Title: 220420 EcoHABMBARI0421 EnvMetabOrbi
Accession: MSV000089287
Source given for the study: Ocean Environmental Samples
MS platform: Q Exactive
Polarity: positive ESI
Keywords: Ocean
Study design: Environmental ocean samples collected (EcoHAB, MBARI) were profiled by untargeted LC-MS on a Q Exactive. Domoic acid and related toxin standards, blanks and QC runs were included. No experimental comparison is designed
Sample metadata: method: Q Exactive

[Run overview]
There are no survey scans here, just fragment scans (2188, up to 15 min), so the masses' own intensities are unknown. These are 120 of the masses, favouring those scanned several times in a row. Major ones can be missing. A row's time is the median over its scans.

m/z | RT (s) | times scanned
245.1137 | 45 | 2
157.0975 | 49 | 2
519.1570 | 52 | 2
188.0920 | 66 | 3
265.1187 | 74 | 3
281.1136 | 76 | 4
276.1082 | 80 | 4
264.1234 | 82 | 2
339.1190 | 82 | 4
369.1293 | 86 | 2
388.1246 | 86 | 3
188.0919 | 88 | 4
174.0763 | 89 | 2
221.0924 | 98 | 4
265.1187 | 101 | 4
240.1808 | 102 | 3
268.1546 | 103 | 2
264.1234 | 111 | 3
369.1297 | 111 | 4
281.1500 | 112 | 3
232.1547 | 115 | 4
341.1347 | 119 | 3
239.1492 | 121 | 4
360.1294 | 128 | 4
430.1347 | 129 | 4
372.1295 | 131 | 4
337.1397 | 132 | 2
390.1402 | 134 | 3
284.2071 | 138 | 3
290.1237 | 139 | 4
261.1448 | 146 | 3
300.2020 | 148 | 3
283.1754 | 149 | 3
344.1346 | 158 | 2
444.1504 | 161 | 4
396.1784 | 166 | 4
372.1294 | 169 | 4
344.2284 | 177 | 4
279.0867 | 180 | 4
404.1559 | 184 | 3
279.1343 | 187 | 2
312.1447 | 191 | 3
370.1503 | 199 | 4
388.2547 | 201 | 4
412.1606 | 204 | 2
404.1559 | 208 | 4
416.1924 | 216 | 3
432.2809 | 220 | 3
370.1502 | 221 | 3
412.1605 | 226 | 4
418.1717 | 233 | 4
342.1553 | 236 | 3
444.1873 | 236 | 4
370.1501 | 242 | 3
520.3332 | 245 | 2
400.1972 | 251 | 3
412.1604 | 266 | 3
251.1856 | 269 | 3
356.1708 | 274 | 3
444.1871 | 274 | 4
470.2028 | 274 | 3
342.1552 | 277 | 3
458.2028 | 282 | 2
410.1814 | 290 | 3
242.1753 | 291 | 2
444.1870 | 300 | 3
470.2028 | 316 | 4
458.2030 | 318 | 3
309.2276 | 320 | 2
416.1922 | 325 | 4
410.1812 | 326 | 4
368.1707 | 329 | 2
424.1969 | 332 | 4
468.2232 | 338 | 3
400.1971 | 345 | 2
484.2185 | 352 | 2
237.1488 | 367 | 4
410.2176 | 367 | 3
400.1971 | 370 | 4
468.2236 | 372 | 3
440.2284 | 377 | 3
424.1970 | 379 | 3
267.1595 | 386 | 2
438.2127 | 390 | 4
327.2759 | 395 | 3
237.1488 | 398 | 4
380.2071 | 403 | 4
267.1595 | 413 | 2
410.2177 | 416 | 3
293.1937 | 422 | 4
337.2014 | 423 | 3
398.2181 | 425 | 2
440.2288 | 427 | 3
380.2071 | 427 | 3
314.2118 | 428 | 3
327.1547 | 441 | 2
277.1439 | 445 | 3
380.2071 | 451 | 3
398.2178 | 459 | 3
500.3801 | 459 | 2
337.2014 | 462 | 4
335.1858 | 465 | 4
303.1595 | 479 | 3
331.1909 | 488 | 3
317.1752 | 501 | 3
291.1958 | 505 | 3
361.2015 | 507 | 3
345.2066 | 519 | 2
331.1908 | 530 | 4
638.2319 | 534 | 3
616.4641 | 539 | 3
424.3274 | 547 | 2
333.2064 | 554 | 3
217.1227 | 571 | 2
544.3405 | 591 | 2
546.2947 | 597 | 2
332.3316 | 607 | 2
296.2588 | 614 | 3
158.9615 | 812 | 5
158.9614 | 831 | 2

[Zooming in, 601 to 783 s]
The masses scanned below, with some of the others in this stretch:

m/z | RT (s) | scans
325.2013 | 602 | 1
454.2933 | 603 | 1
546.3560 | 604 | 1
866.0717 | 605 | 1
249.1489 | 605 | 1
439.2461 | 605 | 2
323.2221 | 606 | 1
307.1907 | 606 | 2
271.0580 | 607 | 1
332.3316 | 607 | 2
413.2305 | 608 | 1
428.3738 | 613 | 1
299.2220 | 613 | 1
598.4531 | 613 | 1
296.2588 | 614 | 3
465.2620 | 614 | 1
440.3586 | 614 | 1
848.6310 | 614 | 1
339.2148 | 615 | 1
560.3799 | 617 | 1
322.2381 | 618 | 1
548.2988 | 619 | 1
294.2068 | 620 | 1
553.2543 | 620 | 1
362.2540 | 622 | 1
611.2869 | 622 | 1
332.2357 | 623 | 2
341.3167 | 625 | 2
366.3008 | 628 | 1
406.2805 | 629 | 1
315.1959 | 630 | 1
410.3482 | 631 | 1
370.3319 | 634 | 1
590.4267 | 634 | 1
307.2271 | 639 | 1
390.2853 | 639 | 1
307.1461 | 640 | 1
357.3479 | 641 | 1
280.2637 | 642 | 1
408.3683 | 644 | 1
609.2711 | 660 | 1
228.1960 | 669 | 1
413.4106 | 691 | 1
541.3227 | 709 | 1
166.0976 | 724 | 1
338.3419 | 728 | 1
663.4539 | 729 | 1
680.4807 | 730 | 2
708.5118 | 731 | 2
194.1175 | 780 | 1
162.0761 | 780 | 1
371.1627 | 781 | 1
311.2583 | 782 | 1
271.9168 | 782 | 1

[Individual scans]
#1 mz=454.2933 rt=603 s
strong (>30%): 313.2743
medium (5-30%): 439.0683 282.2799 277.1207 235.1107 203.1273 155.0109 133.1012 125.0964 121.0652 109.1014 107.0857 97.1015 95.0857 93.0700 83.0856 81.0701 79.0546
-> LPE 16:0, C21H44NO7P, [M+H]+; lysophosphatidylethanolamine by its class-specific fragments.
Peak assignments: m/z 313.2743 C19H37O3+; m/z 282.2799 C18H36NO+; m/z 235.1107 C10H20O4P+; m/z 203.1273 C10H19O4+; m/z 155.0109 C3H8O5P+; m/z 133.1012 C10H13+; m/z 125.0964 C8H13O+; m/z 121.0652 C8H9O+; m/z 109.1014 C8H13+; m/z 107.0857 C8H11+; m/z 97.1015 C7H13+; m/z 95.0857 C7H11+; m/z 93.0700 C7H9+; m/z 83.0856 C6H11+; m/z 81.0701 C6H9+; m/z 79.0546 C6H7+

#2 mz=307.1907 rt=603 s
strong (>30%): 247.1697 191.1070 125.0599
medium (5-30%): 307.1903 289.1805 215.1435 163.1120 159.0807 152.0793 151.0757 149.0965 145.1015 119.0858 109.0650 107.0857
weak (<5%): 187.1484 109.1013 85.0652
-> Ion formula C18H27O4+; adduct and structure open.
Peak assignments: m/z 307.1903 precursor; m/z 289.1805 C18H25O3+ loss of H2O; m/z 247.1697 C16H23O2+ loss of C2H4O2; m/z 215.1435 C15H19O+ loss of C3H8O3; m/z 191.1070 C12H15O2+; m/z 187.1484 C14H19+; m/z 163.1120 C11H15O+; m/z 159.0807 C11H11O+; m/z 151.0757 C9H11O2+; m/z 149.0965 C10H13O+; m/z 145.1015 C11H13+; m/z 125.0599 C7H9O2+; m/z 119.0858 C9H11+; m/z 109.1013 C8H13+; m/z 109.0650 C7H9O+; m/z 107.0857 C8H11+; m/z 85.0652 C5H9O+

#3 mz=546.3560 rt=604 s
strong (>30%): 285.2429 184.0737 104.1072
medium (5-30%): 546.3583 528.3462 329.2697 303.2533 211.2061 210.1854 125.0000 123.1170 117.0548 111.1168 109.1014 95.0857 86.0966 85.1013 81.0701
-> Fragments are those of a lysophosphatidylcholine. Mass fits LPC 20:3, C28H52NO7P, as [M+H]+.
Peak assignments: m/z 546.3583 precursor; m/z 528.3462 C28H51NO6P+ loss of H2O; m/z 329.2697 C19H37O4+; m/z 303.2533 C17H35O4+; m/z 285.2429 C17H33O3+; m/z 211.2061 C14H27O+; m/z 210.1854 C13H24NO+; m/z 184.0737 C5H15NO4P+; m/z 125.0000 C2H6O4P+; m/z 123.1170 C9H15+; m/z 117.0548 C5H9O3+; m/z 111.1168 C8H15+; m/z 109.1014 C8H13+; m/z 104.1072 C5H14NO+; m/z 95.0857 C7H11+; m/z 86.0966 C5H12N+; m/z 85.1013 C6H13+; m/z 81.0701 C6H9+

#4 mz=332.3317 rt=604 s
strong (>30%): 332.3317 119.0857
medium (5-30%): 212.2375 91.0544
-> Ion formula C23H42N+; adduct and structure open.
Peak assignments: m/z 332.3317 precursor; m/z 212.2375 C14H30N+; m/z 119.0857 C9H11+; m/z 91.0544 C7H7+

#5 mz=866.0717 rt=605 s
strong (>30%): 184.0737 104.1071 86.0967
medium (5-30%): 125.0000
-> Low-mass fragments fit 104.1071 C5H14NO+, 86.0967 C5H12N+. Possible markers: 104.1071 (choline). Formula: undetermined. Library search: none.

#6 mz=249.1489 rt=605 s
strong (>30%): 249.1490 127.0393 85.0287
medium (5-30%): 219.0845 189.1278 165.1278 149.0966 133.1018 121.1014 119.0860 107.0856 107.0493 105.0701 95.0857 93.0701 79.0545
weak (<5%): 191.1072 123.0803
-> Ion formula C15H21O3+; adduct and structure open.
Peak assignments: m/z 249.1490 precursor; m/z 191.1072 C12H15O2+ loss of C3H6O; m/z 189.1278 C13H17O+ loss of C2H4O2; m/z 165.1278 C11H17O+ loss of C4H4O2; m/z 149.0966 C10H13O+; m/z 133.1018 C10H13+; m/z 127.0393 C6H7O3+; m/z 123.0803 C8H11O+; m/z 121.1014 C9H13+; m/z 119.0860 C9H11+; m/z 107.0856 C8H11+; m/z 107.0493 C7H7O+; m/z 105.0701 C8H9+; m/z 95.0857 C7H11+; m/z 93.0701 C7H9+; m/z 85.0287 C4H5O2+; m/z 79.0545 C6H7+

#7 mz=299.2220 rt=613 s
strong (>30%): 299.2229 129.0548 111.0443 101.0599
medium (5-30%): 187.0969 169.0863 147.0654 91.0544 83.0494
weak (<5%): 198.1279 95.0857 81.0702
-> Ion formula C17H31O4+; adduct and structure open.
Peak assignments: m/z 299.2229 precursor; m/z 187.0969 C9H15O4+; m/z 169.0863 C9H13O3+; m/z 147.0654 C6H11O4+; m/z 129.0548 C6H9O3+; m/z 111.0443 C6H7O2+; m/z 101.0599 C5H9O2+; m/z 95.0857 C7H11+; m/z 91.0544 C7H7+; m/z 83.0494 C5H7O+

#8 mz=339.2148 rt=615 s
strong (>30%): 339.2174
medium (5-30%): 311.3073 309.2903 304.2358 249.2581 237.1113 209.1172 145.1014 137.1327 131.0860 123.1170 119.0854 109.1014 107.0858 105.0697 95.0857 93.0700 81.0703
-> Low-mass fragments fit 145.1014 C11H13+, 137.1327 C10H17+, 131.0860 C10H11+, 123.1170 C9H15+, 119.0854 C9H11+, 109.1014 C8H13+, 107.0858 C8H11+, 105.0697 C8H9+, 95.0857 C7H11+, 93.0700 C7H9+, 81.0703 C6H9+. Formula: undetermined. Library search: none.

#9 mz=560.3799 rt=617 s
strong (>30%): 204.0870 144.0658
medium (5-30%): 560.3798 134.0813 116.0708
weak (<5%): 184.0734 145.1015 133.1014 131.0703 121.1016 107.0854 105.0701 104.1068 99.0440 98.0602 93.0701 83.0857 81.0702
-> Tentative formulas, best first: C29H54NO9+ 0.82. If C29H54NO9+: assigned ions: 204.0870 C8H14NO5+, 105.0701 C8H9+, 99.0440 C5H7O2+, 93.0701 C7H9+, 83.0857 C6H11+. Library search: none.

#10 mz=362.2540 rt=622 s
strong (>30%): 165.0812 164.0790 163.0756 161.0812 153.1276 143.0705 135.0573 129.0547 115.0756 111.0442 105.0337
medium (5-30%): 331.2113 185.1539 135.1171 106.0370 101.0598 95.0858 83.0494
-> Ion C18H36NO6+, likely [M+NH4]+ of C18H32O6; structure open.
Peak assignments: m/z 331.2113 C17H31O6+ loss of CH5N; m/z 185.1539 C11H21O2+; m/z 163.0756 C10H11O2+; m/z 161.0812 C7H13O4+; m/z 153.1276 C10H17O+; m/z 143.0705 C7H11O3+; m/z 135.1171 C10H15+; m/z 129.0547 C6H9O3+; m/z 115.0756 C6H11O2+; m/z 111.0442 C6H7O2+; m/z 105.0337 C7H5O+; m/z 101.0598 C5H9O2+; m/z 95.0858 C7H11+; m/z 83.0494 C5H7O+

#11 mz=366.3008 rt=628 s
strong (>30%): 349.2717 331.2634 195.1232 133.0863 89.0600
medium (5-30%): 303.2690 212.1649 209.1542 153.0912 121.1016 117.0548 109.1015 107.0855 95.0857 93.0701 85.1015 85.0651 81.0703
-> Ion formula C22H40NO3+; adduct and structure open.
Peak assignments: m/z 331.2634 C22H35O2+ loss of H2O + NH3; m/z 303.2690 C21H35O+ loss of CH5NO2; m/z 212.1649 C12H22NO2+; m/z 209.1542 C13H21O2+; m/z 153.0912 C9H13O2+; m/z 121.1016 C9H13+; m/z 117.0548 C5H9O3+; m/z 109.1015 C8H13+; m/z 107.0855 C8H11+; m/z 95.0857 C7H11+; m/z 93.0701 C7H9+; m/z 85.1015 C6H13+; m/z 85.0651 C5H9O+; m/z 81.0703 C6H9+

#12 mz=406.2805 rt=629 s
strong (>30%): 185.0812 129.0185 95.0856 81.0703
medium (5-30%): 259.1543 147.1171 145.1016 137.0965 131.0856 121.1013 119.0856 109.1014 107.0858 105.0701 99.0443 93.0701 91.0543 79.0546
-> Ion C20H40NO7+, likely [M+NH4]+ of C20H36O7; structure open.
Peak assignments: m/z 259.1543 C13H23O5+; m/z 185.0812 C9H13O4+; m/z 147.1171 C11H15+; m/z 145.1016 C11H13+; m/z 137.0965 C9H13O+; m/z 131.0856 C10H11+; m/z 129.0185 C5H5O4+; m/z 121.1013 C9H13+; m/z 119.0856 C9H11+; m/z 109.1014 C8H13+; m/z 107.0858 C8H11+; m/z 105.0701 C8H9+; m/z 99.0443 C5H7O2+; m/z 95.0856 C7H11+; m/z 93.0701 C7H9+; m/z 91.0543 C7H7+; m/z 81.0703 C6H9+; m/z 79.0546 C6H7+

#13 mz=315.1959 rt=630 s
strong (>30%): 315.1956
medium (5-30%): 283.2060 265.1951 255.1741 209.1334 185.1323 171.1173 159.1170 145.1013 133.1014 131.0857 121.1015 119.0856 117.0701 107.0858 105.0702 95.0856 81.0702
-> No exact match. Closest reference: FA 20:5;O ([M+H-H2O]+ 301.2162), shifted by +13.9793 (+O -H2). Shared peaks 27, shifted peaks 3. Ion formula C20H27O3+. Treat the relationship as a lead only.
Peak assignments: m/z 315.1956 precursor; m/z 255.1741 C18H23O+ loss of C2H4O2; m/z 185.1323 C14H17+; m/z 171.1173 C13H15+; m/z 159.1170 C12H15+; m/z 145.1013 C11H13+; m/z 133.1014 C10H13+; m/z 131.0857 C10H11+; m/z 121.1015 C9H13+; m/z 119.0856 C9H11+; m/z 117.0701 C9H9+; m/z 107.0858 C8H11+; m/z 105.0702 C8H9+; m/z 95.0856 C7H11+; m/z 81.0702 C6H9+

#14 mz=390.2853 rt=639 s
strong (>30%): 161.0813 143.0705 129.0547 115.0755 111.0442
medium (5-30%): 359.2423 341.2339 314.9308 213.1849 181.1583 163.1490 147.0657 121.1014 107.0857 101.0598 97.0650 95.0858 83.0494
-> Ion C20H40NO6+, likely [M+NH4]+ of C20H36O6; structure open.
Peak assignments: m/z 213.1849 C13H25O2+; m/z 181.1583 C12H21O+; m/z 163.1490 C12H19+; m/z 161.0813 C7H13O4+; m/z 147.0657 C6H11O4+; m/z 143.0705 C7H11O3+; m/z 129.0547 C6H9O3+; m/z 121.1014 C9H13+; m/z 115.0755 C6H11O2+; m/z 111.0442 C6H7O2+; m/z 107.0857 C8H11+; m/z 101.0598 C5H9O2+; m/z 97.0650 C6H9O+; m/z 95.0858 C7H11+; m/z 83.0494 C5H7O+

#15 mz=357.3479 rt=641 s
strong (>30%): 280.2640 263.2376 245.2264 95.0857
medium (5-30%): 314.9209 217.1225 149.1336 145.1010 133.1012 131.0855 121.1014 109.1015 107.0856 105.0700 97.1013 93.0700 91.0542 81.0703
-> Low-mass fragments fit 145.1010 C11H13+, 133.1012 C10H13+, 131.0855 C10H11+, 121.1014 C9H13+, 109.1015 C8H13+, 107.0856 C8H11+, 105.0700 C8H9+, 97.1013 C7H13+, 95.0857 C7H11+, 93.0700 C7H9+, 91.0542 C7H7+, 81.0703 C6H9+. Tentative formulas, best first: C21H45N2O2+ 0.31. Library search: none.

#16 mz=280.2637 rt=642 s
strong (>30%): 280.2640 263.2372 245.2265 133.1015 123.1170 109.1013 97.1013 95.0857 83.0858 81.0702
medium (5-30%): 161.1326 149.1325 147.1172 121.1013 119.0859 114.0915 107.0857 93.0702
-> Ion formula C18H34NO+; adduct and structure open.
Peak assignments: m/z 280.2640 precursor; m/z 263.2372 C18H31O+ loss of NH3; m/z 245.2265 C18H29+ loss of H2O + NH3; m/z 149.1325 C11H17+; m/z 147.1172 C11H15+; m/z 133.1015 C10H13+; m/z 123.1170 C9H15+; m/z 121.1013 C9H13+; m/z 119.0859 C9H11+; m/z 114.0915 C6H12NO+; m/z 109.1013 C8H13+; m/z 107.0857 C8H11+; m/z 97.1013 C7H13+; m/z 95.0857 C7H11+; m/z 93.0702 C7H9+; m/z 83.0858 C6H11+; m/z 81.0702 C6H9+

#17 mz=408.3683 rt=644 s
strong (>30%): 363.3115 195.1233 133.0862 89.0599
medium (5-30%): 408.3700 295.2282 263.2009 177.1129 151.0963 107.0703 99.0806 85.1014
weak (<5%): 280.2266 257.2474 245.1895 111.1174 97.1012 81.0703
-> Ion C22H50NO5+, likely [M+NH4]+ of C22H46O5; structure open.
Possible structures for C22H46O5 [M+NH4]+ (probability): 2-[2-[2-(2-tetradecoxyethoxy)ethoxy]ethoxy]ethanol, CCCCCCCCCCCCCCOCCOCCOCCOCCO 0.24; something else 0.76
Peak assignments: m/z 408.3700 precursor; m/z 363.3115 C20H43O5+ loss of C2H7N; m/z 195.1233 C8H19O5+; m/z 151.0963 C6H15O4+; m/z 107.0703 C4H11O3+; m/z 99.0806 C6H11O+; m/z 97.1012 C7H13+; m/z 85.1014 C6H13+; m/z 81.0703 C6H9+

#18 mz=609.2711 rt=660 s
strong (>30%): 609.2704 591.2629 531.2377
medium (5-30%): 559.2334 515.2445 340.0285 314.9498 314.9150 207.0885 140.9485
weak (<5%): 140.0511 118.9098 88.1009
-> Best ion formula, uncertain: C35H37N4O6+.
Peak assignments: m/z 609.2704 precursor; m/z 591.2629 C35H35N4O5+ loss of H2O; m/z 559.2334 C34H31N4O4+; m/z 531.2377 C30H33N3O6+•; m/z 207.0885 C9H11N4O2+

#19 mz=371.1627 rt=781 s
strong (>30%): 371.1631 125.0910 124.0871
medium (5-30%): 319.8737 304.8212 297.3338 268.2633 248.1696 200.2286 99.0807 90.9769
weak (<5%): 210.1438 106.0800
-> Low-mass fragments fit 124.0871 C6H10N3+, 99.0807 C6H11O+. Formula: undetermined. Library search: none.

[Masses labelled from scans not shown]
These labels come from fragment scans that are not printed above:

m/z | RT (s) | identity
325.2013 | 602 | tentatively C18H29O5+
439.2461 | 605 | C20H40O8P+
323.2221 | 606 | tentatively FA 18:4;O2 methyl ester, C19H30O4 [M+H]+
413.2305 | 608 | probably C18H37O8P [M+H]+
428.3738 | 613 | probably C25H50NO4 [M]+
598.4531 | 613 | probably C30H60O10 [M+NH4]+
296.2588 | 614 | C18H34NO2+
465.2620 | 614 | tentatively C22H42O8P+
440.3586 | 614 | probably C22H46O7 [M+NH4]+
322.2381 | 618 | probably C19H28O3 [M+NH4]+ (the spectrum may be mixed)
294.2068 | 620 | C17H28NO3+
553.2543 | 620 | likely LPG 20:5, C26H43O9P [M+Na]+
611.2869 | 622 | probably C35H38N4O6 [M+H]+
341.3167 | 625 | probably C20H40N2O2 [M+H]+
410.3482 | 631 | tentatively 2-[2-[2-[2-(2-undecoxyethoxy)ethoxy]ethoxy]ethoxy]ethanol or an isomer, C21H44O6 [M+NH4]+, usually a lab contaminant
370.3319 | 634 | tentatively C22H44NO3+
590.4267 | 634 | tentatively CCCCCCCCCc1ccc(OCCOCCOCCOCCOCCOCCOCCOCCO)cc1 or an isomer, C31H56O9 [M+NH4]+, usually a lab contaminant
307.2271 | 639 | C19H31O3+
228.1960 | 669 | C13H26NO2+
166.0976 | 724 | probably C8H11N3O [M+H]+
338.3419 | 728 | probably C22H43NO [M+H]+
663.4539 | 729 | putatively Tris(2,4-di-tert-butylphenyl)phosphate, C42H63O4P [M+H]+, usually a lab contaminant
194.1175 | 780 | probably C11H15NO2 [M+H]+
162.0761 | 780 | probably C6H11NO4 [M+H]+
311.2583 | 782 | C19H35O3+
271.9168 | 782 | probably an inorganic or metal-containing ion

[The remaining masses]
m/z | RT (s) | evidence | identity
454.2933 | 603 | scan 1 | LPE 16:0, C21H44NO7P [M+H]+
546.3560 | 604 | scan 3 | LPC 20:3, C28H52NO7P [M+H]+
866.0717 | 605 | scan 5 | not assigned
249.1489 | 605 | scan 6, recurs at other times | C15H21O3+ (perhaps background, or a peak's tail)
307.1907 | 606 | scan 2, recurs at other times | C18H27O4+ (perhaps background, or a peak's tail)
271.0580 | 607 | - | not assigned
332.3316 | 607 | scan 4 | C23H42N+
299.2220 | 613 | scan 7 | C17H31O4+
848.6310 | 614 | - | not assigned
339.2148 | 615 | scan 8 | not assigned
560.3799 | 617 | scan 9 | not assigned
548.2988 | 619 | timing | probably [M+NH4]+ of the molecule that gives 553.2543 (likely LPG 20:5)
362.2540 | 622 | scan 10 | probably C18H32O6 [M+NH4]+
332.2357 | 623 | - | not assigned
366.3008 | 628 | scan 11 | C22H40NO3+
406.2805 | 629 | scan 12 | probably C20H36O7 [M+NH4]+
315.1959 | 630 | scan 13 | C20H27O3+
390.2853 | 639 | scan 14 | probably C20H36O6 [M+NH4]+
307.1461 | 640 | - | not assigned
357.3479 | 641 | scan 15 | not assigned
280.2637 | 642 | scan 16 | C18H34NO+
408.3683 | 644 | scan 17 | probably C22H46O5 [M+NH4]+
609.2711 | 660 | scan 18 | tentatively C35H37N4O6+
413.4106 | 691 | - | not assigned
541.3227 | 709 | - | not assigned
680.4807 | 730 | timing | probably [M+NH4]+ of the molecule that gives 663.4539 (putatively Tris(2,4-di-tert-butylphenyl)phosphate), usually a lab contaminant
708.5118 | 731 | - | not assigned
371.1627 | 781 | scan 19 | not assigned

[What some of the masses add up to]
- At 620 s, 2 masses probably come from one molecule, likely LPG 20:5 (C26H43O9P): 553.2543 [M+Na]+ and 548.2988 [M+NH4]+.
- At 729 s, 2 masses probably come from one molecule, putatively Tris(2,4-di-tert-butylphenyl)phosphate (C42H63O4P), usually a lab contaminant: 663.4539 [M+H]+ and 680.4807 [M+NH4]+.